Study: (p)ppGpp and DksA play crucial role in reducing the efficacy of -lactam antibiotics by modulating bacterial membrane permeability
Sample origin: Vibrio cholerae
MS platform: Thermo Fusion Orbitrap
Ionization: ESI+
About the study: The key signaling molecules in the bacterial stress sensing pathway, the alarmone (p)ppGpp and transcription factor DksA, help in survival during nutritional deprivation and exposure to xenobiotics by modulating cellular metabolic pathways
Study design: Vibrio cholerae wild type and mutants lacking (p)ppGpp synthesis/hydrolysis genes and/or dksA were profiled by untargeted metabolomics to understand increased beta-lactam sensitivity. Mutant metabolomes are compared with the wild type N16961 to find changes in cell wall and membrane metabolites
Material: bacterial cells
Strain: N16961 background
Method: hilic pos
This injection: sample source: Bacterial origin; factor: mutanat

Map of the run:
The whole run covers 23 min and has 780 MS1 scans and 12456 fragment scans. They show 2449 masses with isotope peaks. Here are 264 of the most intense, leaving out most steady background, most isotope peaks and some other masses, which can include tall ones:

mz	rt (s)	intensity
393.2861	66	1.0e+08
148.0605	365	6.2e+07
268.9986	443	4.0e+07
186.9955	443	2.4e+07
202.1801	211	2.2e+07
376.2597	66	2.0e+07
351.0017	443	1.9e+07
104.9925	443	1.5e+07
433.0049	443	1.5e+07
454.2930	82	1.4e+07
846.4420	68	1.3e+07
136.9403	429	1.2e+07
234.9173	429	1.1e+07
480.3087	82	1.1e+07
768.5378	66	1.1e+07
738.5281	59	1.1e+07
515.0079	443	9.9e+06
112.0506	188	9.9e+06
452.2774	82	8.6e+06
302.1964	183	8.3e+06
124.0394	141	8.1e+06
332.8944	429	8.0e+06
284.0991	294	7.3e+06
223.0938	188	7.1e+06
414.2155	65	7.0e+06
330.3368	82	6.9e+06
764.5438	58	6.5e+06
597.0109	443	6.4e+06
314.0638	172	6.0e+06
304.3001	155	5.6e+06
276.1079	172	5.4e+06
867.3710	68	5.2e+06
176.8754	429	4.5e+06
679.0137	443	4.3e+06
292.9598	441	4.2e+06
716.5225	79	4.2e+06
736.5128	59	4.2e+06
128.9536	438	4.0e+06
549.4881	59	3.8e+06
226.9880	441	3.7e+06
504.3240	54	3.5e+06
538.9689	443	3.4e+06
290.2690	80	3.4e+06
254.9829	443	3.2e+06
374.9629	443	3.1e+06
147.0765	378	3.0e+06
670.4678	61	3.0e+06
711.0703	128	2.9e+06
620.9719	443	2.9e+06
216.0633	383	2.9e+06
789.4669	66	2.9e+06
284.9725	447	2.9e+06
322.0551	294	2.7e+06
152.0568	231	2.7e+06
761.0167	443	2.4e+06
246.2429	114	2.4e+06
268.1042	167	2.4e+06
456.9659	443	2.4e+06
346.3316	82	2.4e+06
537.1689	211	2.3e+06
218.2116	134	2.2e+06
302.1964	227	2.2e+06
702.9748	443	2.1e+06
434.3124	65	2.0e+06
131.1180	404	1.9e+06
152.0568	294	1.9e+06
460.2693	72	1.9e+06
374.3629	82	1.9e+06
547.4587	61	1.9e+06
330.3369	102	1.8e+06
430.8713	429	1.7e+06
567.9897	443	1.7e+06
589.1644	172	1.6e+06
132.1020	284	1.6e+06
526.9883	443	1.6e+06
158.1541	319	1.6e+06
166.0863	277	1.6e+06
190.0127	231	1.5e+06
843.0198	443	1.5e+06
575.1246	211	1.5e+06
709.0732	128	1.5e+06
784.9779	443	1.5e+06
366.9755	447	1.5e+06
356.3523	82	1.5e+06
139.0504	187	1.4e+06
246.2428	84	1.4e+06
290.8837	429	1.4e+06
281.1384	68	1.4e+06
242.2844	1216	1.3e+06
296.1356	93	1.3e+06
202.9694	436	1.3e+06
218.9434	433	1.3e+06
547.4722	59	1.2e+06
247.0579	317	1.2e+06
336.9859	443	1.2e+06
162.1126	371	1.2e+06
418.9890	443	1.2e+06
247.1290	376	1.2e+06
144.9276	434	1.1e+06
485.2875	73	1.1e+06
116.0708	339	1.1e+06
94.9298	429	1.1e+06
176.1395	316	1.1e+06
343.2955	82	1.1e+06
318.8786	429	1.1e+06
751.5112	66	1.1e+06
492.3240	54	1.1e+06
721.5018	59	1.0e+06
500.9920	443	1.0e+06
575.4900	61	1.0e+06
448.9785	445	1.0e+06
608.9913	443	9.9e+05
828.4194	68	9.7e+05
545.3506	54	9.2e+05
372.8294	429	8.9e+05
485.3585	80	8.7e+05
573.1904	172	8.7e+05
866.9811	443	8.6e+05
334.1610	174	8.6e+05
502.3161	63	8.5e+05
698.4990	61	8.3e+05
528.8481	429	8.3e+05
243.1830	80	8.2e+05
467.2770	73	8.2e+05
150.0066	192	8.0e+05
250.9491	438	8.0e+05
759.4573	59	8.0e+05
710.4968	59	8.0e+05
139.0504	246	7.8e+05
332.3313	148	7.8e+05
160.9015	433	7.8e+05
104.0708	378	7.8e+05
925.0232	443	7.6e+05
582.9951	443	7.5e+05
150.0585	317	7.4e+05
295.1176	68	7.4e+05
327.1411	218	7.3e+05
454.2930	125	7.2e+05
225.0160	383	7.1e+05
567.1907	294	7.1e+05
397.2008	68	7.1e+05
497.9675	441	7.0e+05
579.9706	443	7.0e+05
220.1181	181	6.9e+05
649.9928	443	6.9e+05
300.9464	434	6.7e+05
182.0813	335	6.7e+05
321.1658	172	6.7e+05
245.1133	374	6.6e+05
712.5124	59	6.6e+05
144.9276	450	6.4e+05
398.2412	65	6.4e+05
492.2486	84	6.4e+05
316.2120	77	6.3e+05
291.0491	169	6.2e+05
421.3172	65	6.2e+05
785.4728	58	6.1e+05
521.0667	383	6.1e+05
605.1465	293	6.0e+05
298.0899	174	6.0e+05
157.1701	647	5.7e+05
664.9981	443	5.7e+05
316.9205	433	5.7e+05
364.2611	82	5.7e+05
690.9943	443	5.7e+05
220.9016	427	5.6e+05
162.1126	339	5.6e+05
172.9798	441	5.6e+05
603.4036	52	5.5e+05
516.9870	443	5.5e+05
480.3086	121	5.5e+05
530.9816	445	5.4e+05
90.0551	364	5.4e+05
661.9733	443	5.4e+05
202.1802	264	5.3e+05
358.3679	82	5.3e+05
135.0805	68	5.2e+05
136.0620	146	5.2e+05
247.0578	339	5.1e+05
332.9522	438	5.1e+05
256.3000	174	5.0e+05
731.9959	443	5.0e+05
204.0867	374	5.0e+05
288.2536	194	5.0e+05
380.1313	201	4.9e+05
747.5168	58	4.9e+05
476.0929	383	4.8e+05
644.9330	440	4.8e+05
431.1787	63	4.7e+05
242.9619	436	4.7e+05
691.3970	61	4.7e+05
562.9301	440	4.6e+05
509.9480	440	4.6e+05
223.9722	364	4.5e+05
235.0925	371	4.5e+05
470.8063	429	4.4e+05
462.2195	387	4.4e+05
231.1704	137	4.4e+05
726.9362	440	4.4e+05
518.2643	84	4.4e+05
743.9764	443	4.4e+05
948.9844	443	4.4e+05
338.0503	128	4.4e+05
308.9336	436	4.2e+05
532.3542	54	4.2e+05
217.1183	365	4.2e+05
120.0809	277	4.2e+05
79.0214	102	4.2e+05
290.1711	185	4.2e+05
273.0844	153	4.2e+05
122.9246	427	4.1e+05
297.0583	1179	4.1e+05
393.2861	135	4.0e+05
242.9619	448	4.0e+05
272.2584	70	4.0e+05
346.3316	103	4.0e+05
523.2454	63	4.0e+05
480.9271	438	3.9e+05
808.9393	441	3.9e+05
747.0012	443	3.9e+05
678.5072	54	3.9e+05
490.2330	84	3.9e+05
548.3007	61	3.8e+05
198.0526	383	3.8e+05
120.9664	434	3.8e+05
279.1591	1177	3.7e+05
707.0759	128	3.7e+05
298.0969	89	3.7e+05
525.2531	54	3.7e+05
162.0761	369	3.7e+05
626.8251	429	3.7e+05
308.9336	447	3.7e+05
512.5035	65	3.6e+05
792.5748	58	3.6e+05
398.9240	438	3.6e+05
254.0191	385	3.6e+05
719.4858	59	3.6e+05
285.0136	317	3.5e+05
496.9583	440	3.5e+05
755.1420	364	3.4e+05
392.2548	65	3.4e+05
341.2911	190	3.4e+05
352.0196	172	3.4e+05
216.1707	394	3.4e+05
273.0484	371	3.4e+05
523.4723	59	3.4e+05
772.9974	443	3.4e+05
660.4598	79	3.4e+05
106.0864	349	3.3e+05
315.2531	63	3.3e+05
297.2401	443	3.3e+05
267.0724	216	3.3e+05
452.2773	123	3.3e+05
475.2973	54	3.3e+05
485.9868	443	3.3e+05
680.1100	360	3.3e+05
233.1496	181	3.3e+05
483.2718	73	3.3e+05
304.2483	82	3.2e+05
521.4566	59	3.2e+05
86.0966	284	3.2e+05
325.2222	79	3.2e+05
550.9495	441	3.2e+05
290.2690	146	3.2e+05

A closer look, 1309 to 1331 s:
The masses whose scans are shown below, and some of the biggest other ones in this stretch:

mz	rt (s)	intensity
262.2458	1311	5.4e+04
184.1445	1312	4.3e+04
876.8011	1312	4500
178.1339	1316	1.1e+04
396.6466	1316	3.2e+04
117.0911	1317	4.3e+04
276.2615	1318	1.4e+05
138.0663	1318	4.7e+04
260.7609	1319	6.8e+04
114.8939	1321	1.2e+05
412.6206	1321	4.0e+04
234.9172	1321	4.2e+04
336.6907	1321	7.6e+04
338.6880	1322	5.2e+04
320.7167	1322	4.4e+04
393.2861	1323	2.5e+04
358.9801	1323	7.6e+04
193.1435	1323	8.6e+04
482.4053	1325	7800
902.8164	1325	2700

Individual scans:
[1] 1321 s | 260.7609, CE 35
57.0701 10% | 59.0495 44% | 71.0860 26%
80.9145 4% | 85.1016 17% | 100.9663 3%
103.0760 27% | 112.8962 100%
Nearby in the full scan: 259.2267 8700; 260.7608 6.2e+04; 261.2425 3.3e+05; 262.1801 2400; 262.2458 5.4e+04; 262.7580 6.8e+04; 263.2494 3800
No annotation. The spectrum may be mixed.

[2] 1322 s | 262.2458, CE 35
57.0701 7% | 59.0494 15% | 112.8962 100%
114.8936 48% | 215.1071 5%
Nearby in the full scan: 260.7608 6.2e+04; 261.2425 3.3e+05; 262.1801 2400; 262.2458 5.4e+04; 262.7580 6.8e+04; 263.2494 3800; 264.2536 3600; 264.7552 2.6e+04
Composition C15H33O3+; not identified further. What was isolated is the M+1 isotope of that ion. The spectrum may be mixed.

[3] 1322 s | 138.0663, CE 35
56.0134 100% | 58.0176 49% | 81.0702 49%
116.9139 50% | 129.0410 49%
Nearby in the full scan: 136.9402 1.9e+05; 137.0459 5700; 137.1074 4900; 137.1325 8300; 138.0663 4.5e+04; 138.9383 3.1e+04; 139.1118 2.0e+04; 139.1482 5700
C6H8N3O+; most likely C6H7N3O as [M+H]+. No structure assigned.

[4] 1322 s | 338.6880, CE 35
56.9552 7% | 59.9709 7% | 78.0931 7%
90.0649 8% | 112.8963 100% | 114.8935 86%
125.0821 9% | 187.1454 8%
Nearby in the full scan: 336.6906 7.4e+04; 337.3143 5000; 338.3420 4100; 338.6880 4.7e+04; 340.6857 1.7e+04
Reads as inorganic or metal-containing ion.

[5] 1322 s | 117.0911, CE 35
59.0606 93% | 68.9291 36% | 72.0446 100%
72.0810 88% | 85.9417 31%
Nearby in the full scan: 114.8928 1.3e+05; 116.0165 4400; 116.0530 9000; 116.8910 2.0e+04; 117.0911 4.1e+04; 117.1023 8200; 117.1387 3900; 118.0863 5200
C6H13O2+; most likely C6H12O2 as [M+H]+. No structure assigned. Much of the strong signal is not assigned to this ion.

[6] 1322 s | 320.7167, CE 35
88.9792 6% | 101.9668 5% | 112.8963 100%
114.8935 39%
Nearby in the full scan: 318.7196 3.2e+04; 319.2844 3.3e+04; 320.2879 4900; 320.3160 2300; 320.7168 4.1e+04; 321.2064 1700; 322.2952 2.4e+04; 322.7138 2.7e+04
Reads as inorganic or metal-containing ion.

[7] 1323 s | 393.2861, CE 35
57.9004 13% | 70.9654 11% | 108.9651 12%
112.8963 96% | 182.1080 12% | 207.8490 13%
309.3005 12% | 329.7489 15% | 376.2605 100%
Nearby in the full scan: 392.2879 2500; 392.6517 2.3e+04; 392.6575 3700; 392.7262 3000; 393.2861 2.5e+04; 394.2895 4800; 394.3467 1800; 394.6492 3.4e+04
Tentative composition C21H37N4O3+. This scan alone may not settle the call. Much of the strong signal is not assigned to this ion. The spectrum may be mixed.

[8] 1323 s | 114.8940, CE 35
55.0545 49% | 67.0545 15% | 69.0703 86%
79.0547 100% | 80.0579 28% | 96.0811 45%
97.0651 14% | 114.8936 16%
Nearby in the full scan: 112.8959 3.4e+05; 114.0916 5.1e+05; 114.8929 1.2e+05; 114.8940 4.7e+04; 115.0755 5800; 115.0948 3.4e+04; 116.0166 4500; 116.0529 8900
Not annotated.

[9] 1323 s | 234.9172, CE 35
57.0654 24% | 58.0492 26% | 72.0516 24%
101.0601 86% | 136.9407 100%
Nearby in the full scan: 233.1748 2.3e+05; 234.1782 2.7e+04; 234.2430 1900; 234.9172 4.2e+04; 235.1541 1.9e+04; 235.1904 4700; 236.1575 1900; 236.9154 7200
Mass differences fit H3PO4 to 136.9407. The spectrum may be mixed.

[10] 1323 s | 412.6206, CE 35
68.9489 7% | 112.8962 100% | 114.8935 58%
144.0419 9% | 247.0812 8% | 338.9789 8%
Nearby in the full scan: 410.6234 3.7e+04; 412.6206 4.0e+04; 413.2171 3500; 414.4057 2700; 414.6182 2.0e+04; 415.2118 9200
Reads as inorganic or metal-containing ion. This scan alone may not settle the call.

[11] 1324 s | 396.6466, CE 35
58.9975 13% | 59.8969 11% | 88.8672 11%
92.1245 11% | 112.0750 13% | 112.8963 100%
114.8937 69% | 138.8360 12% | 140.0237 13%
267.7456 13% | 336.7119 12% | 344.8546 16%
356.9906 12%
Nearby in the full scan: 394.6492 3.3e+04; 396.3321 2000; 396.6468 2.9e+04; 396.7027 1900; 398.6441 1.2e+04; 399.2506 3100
Reads as inorganic or metal-containing ion.

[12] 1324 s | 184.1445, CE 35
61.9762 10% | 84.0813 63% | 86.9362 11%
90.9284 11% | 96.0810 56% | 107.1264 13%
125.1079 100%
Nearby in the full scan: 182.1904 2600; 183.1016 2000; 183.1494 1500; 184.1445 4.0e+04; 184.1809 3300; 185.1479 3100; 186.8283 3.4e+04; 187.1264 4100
Tentative composition C9H18N3O+.
Fragment ions:
125.1079 C7H13N2+ (C2H5NO lost)
96.0810 C6H10N+ (C3H8N2O lost)
84.0813 C5H10N+ (C4H8N2O lost)

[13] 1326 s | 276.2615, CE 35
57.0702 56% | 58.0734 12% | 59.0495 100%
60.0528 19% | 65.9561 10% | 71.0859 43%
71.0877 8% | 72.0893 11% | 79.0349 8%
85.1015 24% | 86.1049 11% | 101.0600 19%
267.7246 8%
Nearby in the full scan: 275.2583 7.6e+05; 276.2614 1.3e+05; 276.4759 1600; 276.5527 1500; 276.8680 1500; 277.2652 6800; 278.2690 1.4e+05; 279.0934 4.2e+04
C16H35O3+; most likely C16H34O3 as [M+H]+. No structure assigned. What was isolated is the M+1 isotope of that ion.

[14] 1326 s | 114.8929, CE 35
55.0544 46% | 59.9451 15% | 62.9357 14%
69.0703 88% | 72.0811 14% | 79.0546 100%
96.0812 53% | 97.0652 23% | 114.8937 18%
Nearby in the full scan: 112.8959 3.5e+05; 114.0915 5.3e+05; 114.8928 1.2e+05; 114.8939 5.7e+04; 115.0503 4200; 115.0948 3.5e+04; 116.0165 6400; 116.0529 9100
Unassigned.

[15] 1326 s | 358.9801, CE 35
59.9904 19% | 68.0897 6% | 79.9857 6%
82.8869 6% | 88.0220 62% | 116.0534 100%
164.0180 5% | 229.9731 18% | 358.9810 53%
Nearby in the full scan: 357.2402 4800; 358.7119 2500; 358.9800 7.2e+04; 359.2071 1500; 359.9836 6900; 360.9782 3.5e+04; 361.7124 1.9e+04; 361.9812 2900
Reads as aluminium adduct ion (AlC15H8O7S+).

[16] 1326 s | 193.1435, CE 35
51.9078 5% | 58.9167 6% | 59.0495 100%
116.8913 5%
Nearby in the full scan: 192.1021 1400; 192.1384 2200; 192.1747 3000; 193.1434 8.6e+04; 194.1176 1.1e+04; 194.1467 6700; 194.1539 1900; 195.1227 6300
C9H21O4+; most likely C9H20O4 as [M+H]+. No structure assigned.
Fragment ions:
59.0495 C3H7O+ (C6H14O3 lost)

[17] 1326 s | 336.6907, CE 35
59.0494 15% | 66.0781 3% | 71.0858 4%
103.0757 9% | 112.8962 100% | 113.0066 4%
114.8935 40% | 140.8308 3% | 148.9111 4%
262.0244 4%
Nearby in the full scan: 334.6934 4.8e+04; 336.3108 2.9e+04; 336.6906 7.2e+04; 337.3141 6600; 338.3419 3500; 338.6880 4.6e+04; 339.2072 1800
Reads as inorganic or metal-containing ion.

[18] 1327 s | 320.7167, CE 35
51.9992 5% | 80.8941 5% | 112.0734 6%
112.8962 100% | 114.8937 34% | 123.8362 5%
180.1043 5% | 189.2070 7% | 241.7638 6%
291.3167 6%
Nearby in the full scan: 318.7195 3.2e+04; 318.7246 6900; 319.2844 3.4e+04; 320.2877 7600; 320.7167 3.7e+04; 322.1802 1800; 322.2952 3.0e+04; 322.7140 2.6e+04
Reads as inorganic or metal-containing ion. This scan alone may not settle the call.

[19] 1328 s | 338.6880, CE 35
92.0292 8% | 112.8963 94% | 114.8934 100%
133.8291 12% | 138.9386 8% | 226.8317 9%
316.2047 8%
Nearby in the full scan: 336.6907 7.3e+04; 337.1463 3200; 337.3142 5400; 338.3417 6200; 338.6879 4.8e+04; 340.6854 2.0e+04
Reads as inorganic or metal-containing ion.

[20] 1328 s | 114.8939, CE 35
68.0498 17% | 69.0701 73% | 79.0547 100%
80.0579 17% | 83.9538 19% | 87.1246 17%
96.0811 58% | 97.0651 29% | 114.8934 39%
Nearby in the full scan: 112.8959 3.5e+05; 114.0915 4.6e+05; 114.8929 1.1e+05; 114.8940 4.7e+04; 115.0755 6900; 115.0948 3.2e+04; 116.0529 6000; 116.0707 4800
Unknown.

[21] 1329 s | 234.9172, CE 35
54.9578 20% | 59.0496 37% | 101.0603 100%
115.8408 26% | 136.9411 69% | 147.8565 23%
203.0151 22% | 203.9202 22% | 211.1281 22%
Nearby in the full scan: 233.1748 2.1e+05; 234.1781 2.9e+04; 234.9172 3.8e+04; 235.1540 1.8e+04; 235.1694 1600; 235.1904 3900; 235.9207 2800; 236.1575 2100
Mass differences fit H3PO4 to 136.9411. The spectrum may be mixed.

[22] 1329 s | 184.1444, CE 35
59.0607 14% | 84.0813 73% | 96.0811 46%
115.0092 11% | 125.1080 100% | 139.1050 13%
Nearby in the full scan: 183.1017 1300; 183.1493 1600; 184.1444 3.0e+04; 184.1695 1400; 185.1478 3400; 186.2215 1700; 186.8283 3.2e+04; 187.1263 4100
Tentative composition C9H18N3O+.
Fragment ions:
125.1080 C7H13N2+ (C2H5NO lost)
96.0811 C6H10N+ (C3H8N2O lost)
84.0813 C5H10N+ (C4H8N2O lost)
59.0607 C2H7N2+ (C7H11NO lost)

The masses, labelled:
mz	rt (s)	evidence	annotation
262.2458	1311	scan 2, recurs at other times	perhaps an isotope peak of C15H33O3+ (perhaps background, or a peak's tail)
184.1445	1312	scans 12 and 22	tentatively C9H18N3O+
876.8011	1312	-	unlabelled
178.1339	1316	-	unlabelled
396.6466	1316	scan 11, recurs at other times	probably an inorganic or metal-containing ion (perhaps background, or a peak's tail)
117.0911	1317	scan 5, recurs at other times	probably C6H12O2 [M+H]+ (the spectrum may be mixed) (perhaps background, or a peak's tail)
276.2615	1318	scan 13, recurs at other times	perhaps an isotope peak of C16H35O3+ (perhaps background, or a peak's tail)
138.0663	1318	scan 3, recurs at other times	probably C6H7N3O [M+H]+ (perhaps background, or a peak's tail)
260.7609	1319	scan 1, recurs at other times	unlabelled (perhaps background, or a peak's tail)
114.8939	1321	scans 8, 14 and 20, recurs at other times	unlabelled (perhaps background, or a peak's tail)
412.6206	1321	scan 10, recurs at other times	probably an inorganic or metal-containing ion (perhaps background, or a peak's tail)
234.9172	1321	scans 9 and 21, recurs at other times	unlabelled (perhaps background, or a peak's tail)
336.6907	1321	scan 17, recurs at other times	probably an inorganic or metal-containing ion (perhaps background, or a peak's tail)
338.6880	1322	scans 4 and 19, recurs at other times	probably an inorganic or metal-containing ion (perhaps background, or a peak's tail)
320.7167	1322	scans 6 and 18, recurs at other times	probably an inorganic or metal-containing ion (perhaps background, or a peak's tail)
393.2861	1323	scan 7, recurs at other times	tentatively C21H37N4O3+ (the spectrum may be mixed) (perhaps background, or a peak's tail)
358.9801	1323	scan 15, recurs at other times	probably an aluminium adduct ion (perhaps background, or a peak's tail)
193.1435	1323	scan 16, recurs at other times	probably C9H20O4 [M+H]+ (perhaps background, or a peak's tail)
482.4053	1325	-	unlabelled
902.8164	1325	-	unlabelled